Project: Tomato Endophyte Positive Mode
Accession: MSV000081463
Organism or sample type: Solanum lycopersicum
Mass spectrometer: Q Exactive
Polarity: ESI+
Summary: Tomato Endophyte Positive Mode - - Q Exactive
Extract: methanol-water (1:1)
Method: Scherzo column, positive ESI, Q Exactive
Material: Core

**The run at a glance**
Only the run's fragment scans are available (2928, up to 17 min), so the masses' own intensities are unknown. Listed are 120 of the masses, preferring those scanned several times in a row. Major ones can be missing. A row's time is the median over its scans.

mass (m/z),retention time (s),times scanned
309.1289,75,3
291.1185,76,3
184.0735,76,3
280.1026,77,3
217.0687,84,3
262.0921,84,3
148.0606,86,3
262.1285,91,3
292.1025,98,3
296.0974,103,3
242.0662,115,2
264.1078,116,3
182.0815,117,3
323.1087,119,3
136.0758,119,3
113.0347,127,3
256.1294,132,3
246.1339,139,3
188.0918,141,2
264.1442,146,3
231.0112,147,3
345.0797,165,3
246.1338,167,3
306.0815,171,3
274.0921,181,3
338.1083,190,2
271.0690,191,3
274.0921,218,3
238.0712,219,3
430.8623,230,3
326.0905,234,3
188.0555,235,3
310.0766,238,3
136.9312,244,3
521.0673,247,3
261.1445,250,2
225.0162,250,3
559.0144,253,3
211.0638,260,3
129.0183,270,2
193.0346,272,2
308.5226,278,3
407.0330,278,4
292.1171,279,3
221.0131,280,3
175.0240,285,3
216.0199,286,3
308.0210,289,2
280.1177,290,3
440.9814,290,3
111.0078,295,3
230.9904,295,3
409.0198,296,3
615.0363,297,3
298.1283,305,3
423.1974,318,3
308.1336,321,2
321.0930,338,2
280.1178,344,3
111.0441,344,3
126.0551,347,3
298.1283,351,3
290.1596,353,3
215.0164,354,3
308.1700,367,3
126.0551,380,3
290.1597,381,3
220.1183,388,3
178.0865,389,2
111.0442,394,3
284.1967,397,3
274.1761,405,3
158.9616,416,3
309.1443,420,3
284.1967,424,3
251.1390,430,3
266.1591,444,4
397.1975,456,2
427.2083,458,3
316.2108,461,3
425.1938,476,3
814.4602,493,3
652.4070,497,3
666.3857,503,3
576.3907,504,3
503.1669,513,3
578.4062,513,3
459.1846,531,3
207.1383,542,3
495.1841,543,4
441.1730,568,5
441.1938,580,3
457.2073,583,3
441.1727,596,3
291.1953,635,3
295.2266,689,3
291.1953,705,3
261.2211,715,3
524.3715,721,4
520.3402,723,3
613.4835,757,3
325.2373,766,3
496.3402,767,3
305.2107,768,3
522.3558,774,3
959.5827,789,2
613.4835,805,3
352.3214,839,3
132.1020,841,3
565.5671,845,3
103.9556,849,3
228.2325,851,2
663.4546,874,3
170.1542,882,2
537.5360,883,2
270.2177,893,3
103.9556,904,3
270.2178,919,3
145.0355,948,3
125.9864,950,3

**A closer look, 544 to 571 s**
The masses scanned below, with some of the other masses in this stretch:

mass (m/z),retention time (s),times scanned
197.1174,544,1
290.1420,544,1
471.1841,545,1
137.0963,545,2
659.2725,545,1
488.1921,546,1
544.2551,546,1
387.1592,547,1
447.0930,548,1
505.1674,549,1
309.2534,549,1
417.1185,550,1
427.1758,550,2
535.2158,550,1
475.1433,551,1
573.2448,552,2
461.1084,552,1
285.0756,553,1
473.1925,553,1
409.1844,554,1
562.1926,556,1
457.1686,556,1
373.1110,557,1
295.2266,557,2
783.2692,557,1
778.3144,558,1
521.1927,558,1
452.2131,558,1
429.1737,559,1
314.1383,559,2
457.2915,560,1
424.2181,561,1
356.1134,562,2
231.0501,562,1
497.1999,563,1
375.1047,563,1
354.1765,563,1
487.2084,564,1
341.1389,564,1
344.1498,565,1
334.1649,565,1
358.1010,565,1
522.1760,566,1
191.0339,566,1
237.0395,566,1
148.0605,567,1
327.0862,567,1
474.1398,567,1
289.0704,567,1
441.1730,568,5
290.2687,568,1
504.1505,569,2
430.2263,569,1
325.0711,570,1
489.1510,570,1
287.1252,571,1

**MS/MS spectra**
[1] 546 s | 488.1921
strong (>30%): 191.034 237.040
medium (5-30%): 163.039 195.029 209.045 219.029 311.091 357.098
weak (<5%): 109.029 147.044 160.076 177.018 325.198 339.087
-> Ranked ion formulas (unconfirmed): C25H30NO9+ 0.84. Assuming C25H30NO9+: assigned ions: 357.098 C19H17O7+, 339.087 C19H15O6+, 311.091 C18H15O5+, 237.040 C11H9O6+, 219.029 C11H7O5+, 209.045 C10H9O5+, 195.029 C9H7O5+, 191.034 C10H7O4+, 163.039 C9H7O3+.

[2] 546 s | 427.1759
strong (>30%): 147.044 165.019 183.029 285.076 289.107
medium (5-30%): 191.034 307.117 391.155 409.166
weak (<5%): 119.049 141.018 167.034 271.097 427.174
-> Ion formula C24H27O7+; adduct and structure open. Estimated probability 0.99. Class: Flavonoids.
Peak formulas, by exact mass: 119.049: C8H7O+; 141.018: C6H5O4+; 147.044: C9H7O2+; 165.019: C8H5O4+; 183.029: C8H7O5+; 191.034: C10H7O4+; 271.097: C16H15O4+; 285.076: C16H13O5+; 289.107: C16H17O5+; 307.117: C16H19O6+; 391.155: C24H23O5+; 409.166: C24H25O6+; 427.174: C24H27O7+ (precursor)

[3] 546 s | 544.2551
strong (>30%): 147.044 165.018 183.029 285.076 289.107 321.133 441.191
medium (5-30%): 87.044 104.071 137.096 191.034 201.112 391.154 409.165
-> Ion formula probably C29H38NO9+. Estimated probability 0.70.
Peak formulas, by exact mass: 87.044: C4H7O2+; 104.071: C4H10NO2+; 137.096: C9H13O+; 147.044: C9H7O2+; 165.018: C8H5O4+; 183.029: C8H7O5+; 191.034: C10H7O4+; 201.112: C10H17O4+; 285.076: C16H13O5+; 289.107: C16H17O5+; 321.133: C17H21O6+; 409.165: C24H25O6+; 441.191: C25H29O7+

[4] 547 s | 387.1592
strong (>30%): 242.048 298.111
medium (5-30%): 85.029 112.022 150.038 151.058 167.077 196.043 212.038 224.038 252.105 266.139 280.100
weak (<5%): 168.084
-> Small ions: 85.029 C4H5O2+. Ranked ion formulas (unconfirmed): C17H27N2O6S+ 0.46.

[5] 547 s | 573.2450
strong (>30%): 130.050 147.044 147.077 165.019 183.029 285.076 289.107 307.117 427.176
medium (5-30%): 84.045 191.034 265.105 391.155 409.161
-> Small ions: 147.077 C5H11N2O3+, 130.050 C5H8NO3+, 84.045 C4H6NO+. Ranked ion formulas (unconfirmed): C29H37N2O10+ 0.37.

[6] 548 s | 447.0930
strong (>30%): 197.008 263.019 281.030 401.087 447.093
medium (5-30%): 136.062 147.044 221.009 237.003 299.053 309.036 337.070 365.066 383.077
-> Ion C21H19O11+, likely [M+H]+ of C21H18O11; structure open. Estimated probability 0.83.
Peak formulas, by exact mass: 147.044: C9H7O2+; 197.008: C8H5O6+; 263.019: C12H7O7+; 281.030: C12H9O8+; 337.070: C19H13O6+; 365.066: C20H13O7+; 383.077: C20H15O8+; 401.087: C20H17O9+; 447.093: C21H19O11+ (precursor)

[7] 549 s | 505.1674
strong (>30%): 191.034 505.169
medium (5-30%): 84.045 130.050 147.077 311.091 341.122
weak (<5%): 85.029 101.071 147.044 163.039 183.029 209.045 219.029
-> Ranked ion formulas (unconfirmed): C20H29N2O13+ 0.65. The first would be C20H28N2O13 as [M+H]+. Assuming C20H29N2O13+: assigned ions: 311.091 C18H15O5+, 209.045 C10H9O5+, 191.034 C10H7O4+, 163.039 C9H7O3+, 147.077 C5H11N2O3+, 130.050 C5H8NO3+, 84.045 C4H6NO+.

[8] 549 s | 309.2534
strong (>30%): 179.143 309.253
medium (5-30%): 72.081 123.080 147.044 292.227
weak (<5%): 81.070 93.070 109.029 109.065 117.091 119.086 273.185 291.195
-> Ion formula C18H33N2O2+; adduct and structure open. Estimated probability 0.99.
Peak formulas, by exact mass: 72.081: C4H10N+; 81.070: C6H9+; 109.029: C6H5O2+; 123.080: C8H11O+; 147.044: C9H7O2+; 179.143: C12H19O+; 292.227: C18H30NO2+; 309.253: C18H33N2O2+ (precursor)

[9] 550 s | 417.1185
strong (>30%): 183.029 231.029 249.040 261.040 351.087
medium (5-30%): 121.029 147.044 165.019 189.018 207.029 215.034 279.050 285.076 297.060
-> Ion formula C21H21O9+; adduct and structure open. Estimated probability 1.00.
Peak formulas, by exact mass: 121.029: C7H5O2+; 147.044: C9H7O2+; 165.019: C8H5O4+; 183.029: C8H7O5+; 207.029: C10H7O5+; 215.034: C12H7O4+; 231.029: C12H7O5+; 249.040: C12H9O6+; 261.040: C13H9O6+; 279.050: C13H11O7+; 285.076: C16H13O5+; 297.060: C13H13O8+; 351.087: C20H15O6+

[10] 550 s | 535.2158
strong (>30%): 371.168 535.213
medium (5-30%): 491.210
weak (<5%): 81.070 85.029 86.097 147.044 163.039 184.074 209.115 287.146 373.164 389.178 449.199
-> Ion C25H36NaO11+, likely [M+Na]+ of C25H36O11; structure open. Estimated probability 0.91. Class: Fatty Acyls.
Peak formulas, by exact mass: 147.044: C9H7O2+; 371.168: C16H28NaO8+; 389.178: C16H30NaO9+; 535.213: C25H36NaO11+ (precursor)

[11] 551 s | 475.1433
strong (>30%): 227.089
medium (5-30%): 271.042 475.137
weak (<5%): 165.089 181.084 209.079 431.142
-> Ion C18H28NaO13+, likely [M+Na]+ of C18H28O13; structure open. Estimated probability 0.98.
Peak formulas, by exact mass: 227.089: C9H16NaO5+; 271.042: C9H12NaO8+; 475.137: C18H28NaO13+ (precursor)

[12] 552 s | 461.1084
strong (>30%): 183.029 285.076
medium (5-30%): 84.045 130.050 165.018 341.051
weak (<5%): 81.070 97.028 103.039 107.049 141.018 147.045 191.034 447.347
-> Ion formula probably C22H21O11+. Estimated probability 0.70.
Peak formulas, by exact mass: 103.039: C4H7O3+; 107.049: C7H7O+; 165.018: C8H5O4+; 183.029: C8H7O5+; 191.034: C10H7O4+; 285.076: C16H13O5+; 341.051: C14H13O10+

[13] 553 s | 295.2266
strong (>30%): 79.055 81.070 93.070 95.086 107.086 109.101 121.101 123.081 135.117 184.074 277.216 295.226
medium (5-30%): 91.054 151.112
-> Neutral losses: H2O to 277.216. Small ions: 151.112 C10H15O+, 135.117 C10H15+, 123.081 C8H11O+, 121.101 C9H13+, 109.101 C8H13+, 107.086 C8H11+, 95.086 C7H11+, 93.070 C7H9+, 91.054 C7H7+, 81.070 C6H9+, 79.055 C6H7+. Possible markers: 91.054 (benzyl or tropylium).

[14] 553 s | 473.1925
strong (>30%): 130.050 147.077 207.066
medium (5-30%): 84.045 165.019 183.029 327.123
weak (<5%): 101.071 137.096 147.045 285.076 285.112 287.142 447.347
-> Ranked ion formulas (unconfirmed): C24H29N2O8+ 0.71. Assuming C24H29N2O8+: fragments: 327.123 C19H19O5+, 285.076 C16H13O5+, 207.066 C11H11O4+, 183.029 C8H7O5+, 165.019 C8H5O4+, 147.077 C5H11N2O3+, 130.050 C5H8NO3+, 84.045 C4H6NO+.

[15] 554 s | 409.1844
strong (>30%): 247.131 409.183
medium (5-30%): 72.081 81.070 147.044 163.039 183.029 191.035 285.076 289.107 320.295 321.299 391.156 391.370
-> Neutral losses: C6H10O5 to 247.131. Small ions: 81.070 C6H9+, 72.081 C4H10N+.

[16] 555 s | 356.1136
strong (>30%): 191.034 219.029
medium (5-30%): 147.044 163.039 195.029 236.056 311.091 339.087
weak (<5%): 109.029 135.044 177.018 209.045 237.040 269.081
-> Ion formula C19H18NO6+; adduct and structure open. Estimated probability 0.98. Class: Flavonoids.
Peak formulas, by exact mass: 109.029: C6H5O2+; 147.044: C9H7O2+; 163.039: C9H7O3+; 191.034: C10H7O4+; 195.029: C9H7O5+; 219.029: C11H7O5+; 236.056: C11H10NO5+; 311.091: C18H15O5+; 339.087: C19H15O6+

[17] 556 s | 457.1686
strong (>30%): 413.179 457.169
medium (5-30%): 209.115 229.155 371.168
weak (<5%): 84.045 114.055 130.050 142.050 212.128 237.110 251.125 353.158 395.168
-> Ion C19H30NaO11+, likely [M+Na]+ of C19H30O11; structure open. Estimated probability 0.90.
Peak formulas, by exact mass: 209.115: C10H18NaO3+; 353.158: C16H26NaO7+; 371.168: C16H28NaO8+; 413.179: C18H30NaO9+; 457.169: C19H30NaO11+ (precursor)

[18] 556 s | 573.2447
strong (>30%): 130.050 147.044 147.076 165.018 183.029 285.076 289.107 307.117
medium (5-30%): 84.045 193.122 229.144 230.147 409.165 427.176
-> Small ions: 147.076 C5H11N2O3+, 130.050 C5H8NO3+, 84.045 C4H6NO+. Possible markers: 84.045 (glutamate or glutamine fragment). Ranked ion formulas (unconfirmed): C29H37N2O10+ 0.35.

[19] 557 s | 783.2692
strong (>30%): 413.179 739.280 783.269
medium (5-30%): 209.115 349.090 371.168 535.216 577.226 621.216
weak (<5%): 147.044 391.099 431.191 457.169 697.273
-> Ion C34H48NaO19+, likely [M+Na]+ of C34H48O19; structure open. Estimated probability 0.94.
Peak formulas, by exact mass: 147.044: C9H7O2+; 209.115: C10H18NaO3+; 349.090: C15H18NaO8+; 371.168: C16H28NaO8+; 391.099: C26H15O4+; 413.179: C18H30NaO9+; 457.169: C19H30NaO11+; 577.226: C27H38NaO12+; 621.216: C28H38NaO14+; 697.273: C33H45O16+; 739.280: C33H48NaO17+; 783.269: C34H48NaO19+ (precursor)

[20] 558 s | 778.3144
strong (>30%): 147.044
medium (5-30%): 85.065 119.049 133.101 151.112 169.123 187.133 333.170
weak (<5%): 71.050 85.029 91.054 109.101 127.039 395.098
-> Appears at about the same time as scan 19, and together they fit one molecule, C34H48O19, as [M+Na]+ there and [M+NH4]+ here. The ion is then C34H52NO19+.
Peak formulas, by exact mass: 85.065: C5H9O+; 91.054: C7H7+; 119.049: C8H7O+; 133.101: C10H13+; 147.044: C9H7O2+; 151.112: C10H15O+; 169.123: C10H17O2+; 187.133: C10H19O3+; 333.170: C19H25O5+

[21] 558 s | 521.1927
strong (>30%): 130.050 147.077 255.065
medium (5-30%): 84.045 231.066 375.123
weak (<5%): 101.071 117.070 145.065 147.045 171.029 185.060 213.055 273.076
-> Ion formula probably C28H29N2O8+. Estimated probability 0.53.
Peak formulas, by exact mass: 84.045: C4H6NO+; 130.050: C5H8NO3+; 145.065: C10H9O+; 147.077: C5H11N2O3+; 231.066: C13H11O4+; 255.065: C15H11O4+; 273.076: C15H13O5+; 375.123: C23H19O5+

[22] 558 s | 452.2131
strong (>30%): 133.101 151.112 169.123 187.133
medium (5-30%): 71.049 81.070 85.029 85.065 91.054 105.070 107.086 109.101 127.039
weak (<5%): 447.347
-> Appears at about the same time as scan 17, and together they fit one molecule, C19H30O11, as [M+Na]+ there and [M+NH4]+ here. The ion is then C19H34NO11+.
Peak formulas, by exact mass: 71.049: C4H7O+; 81.070: C6H9+; 85.029: C4H5O2+; 85.065: C5H9O+; 91.054: C7H7+; 105.070: C8H9+; 107.086: C8H11+; 109.101: C8H13+; 127.039: C6H7O3+; 133.101: C10H13+; 151.112: C10H15O+; 169.123: C10H17O2+; 187.133: C10H19O3+

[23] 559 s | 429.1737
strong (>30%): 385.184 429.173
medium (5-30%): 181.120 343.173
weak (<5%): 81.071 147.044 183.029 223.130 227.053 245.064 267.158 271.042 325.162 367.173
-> Ion C18H30NaO10+, likely [M+Na]+ of C18H30O10; structure open. Estimated probability 0.96.
Peak formulas, by exact mass: 181.120: C9H18NaO2+; 271.042: C9H12NaO8+; 343.173: C15H28NaO7+; 385.184: C17H30NaO8+; 429.173: C18H30NaO10+ (precursor)

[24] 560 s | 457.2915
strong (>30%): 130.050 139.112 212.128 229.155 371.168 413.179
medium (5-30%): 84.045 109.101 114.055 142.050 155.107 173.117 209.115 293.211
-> Small ions: 173.117 C9H17O3+, 155.107 C9H15O2+, 142.050 C6H8NO3+, 139.112 C9H15O+, 130.050 C5H8NO3+, 114.055 C5H8NO2+, 109.101 C8H13+, 84.045 C4H6NO+. Possible markers: 84.045 (glutamate or glutamine fragment).

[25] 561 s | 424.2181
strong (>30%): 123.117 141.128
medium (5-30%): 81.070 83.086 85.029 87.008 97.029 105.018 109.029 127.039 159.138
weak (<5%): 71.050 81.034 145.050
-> Appears at about the same time as scan 23, and together they fit one molecule, C18H30O10, as [M+Na]+ there and [M+NH4]+ here. The ion is then C18H34NO10+.
Peak formulas, by exact mass: 81.070: C6H9+; 83.086: C6H11+; 85.029: C4H5O2+; 87.008: C3H3O3+; 97.029: C5H5O2+; 105.018: C3H5O4+; 109.029: C6H5O2+; 123.117: C9H15+; 127.039: C6H7O3+; 141.128: C9H17O+; 159.138: C9H19O2+

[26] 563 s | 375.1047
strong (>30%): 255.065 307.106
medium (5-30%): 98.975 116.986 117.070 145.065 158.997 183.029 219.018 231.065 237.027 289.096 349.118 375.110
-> Ion formula probably C14H24KO9+. This ion alone may not settle the call.

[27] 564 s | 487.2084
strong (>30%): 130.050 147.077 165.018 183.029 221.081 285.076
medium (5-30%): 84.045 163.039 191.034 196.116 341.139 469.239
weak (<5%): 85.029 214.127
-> Small ions: 147.077 C5H11N2O3+, 130.050 C5H8NO3+, 84.045 C4H6NO+. Possible markers: 84.045 (glutamate or glutamine fragment). Ranked ion formulas (unconfirmed): C25H31N2O8+ 0.48.

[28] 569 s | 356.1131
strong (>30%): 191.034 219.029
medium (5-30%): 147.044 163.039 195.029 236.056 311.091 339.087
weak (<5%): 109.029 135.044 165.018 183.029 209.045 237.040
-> Ion formula C19H18NO6+; adduct and structure open. Estimated probability 0.98. Class: Flavonoids.
Peak formulas, by exact mass: 147.044: C9H7O2+; 163.039: C9H7O3+; 183.029: C8H7O5+; 191.034: C10H7O4+; 195.029: C9H7O5+; 209.045: C10H9O5+; 219.029: C11H7O5+; 236.056: C11H10NO5+; 311.091: C18H15O5+; 339.087: C19H15O6+

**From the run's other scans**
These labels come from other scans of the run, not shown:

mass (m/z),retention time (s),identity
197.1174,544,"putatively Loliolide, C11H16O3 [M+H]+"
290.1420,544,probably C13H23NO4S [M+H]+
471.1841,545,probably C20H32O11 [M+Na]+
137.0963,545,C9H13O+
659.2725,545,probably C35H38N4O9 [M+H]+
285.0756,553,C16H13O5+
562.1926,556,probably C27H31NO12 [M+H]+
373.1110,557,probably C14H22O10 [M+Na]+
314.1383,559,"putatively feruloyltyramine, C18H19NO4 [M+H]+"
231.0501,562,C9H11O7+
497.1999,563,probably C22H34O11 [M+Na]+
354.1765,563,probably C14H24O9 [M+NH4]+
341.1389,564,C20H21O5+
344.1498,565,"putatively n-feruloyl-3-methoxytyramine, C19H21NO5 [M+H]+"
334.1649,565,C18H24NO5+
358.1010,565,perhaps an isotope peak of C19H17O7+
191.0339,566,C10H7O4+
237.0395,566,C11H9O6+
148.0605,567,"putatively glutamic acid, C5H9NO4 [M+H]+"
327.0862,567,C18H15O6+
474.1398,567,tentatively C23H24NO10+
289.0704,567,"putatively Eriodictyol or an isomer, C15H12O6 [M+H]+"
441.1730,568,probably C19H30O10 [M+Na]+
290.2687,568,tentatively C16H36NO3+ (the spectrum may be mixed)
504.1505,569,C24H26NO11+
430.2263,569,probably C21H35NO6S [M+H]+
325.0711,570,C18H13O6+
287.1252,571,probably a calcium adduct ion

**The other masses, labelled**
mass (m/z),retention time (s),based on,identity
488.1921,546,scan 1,unlabelled
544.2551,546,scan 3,tentatively C29H38NO9+
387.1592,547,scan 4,unlabelled
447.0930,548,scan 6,probably C21H18O11 [M+H]+
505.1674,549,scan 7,unlabelled
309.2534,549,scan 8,C18H33N2O2+
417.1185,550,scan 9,C21H21O9+
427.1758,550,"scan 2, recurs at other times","C24H27O7+ (perhaps background, or a peak's tail)"
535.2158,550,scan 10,probably C25H36O11 [M+Na]+
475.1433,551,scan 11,probably C18H28O13 [M+Na]+
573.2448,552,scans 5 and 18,unlabelled
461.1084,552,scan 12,tentatively C22H21O11+
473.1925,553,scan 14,unlabelled
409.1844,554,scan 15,unlabelled
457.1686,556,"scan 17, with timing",probably [M+Na]+ of the molecule that gives 452.2131 (C19H30O11)
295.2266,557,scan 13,unlabelled
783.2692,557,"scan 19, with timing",probably [M+Na]+ of the molecule that gives 778.3144 (C34H48O19)
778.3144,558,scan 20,probably C34H48O19 [M+NH4]+
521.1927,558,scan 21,tentatively C28H29N2O8+
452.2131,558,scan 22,probably C19H30O11 [M+NH4]+
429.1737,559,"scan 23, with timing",probably [M+Na]+ of the molecule that gives 424.2181 (C18H30O10)
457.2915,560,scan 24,unlabelled
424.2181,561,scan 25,probably C18H30O10 [M+NH4]+
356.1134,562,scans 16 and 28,C19H18NO6+
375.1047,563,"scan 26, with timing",probably [M+K]+ of the molecule that gives 354.1765 (C14H24O9)
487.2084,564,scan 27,unlabelled
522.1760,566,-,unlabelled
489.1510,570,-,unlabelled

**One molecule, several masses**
- At 558 s, 2 masses probably come from one molecule, C34H48O19: 778.3144 [M+NH4]+ and 783.2692 [M+Na]+.
- At 558 s, 2 masses probably come from one molecule, C19H30O11: 452.2131 [M+NH4]+ and 457.1686 [M+Na]+.
- At 561 s, 2 masses probably come from one molecule, C18H30O10: 424.2181 [M+NH4]+ and 429.1737 [M+Na]+.
- At 563 s, 2 masses probably come from one molecule, C14H24O9: 354.1765 [M+NH4]+ and 375.1047 [M+K]+.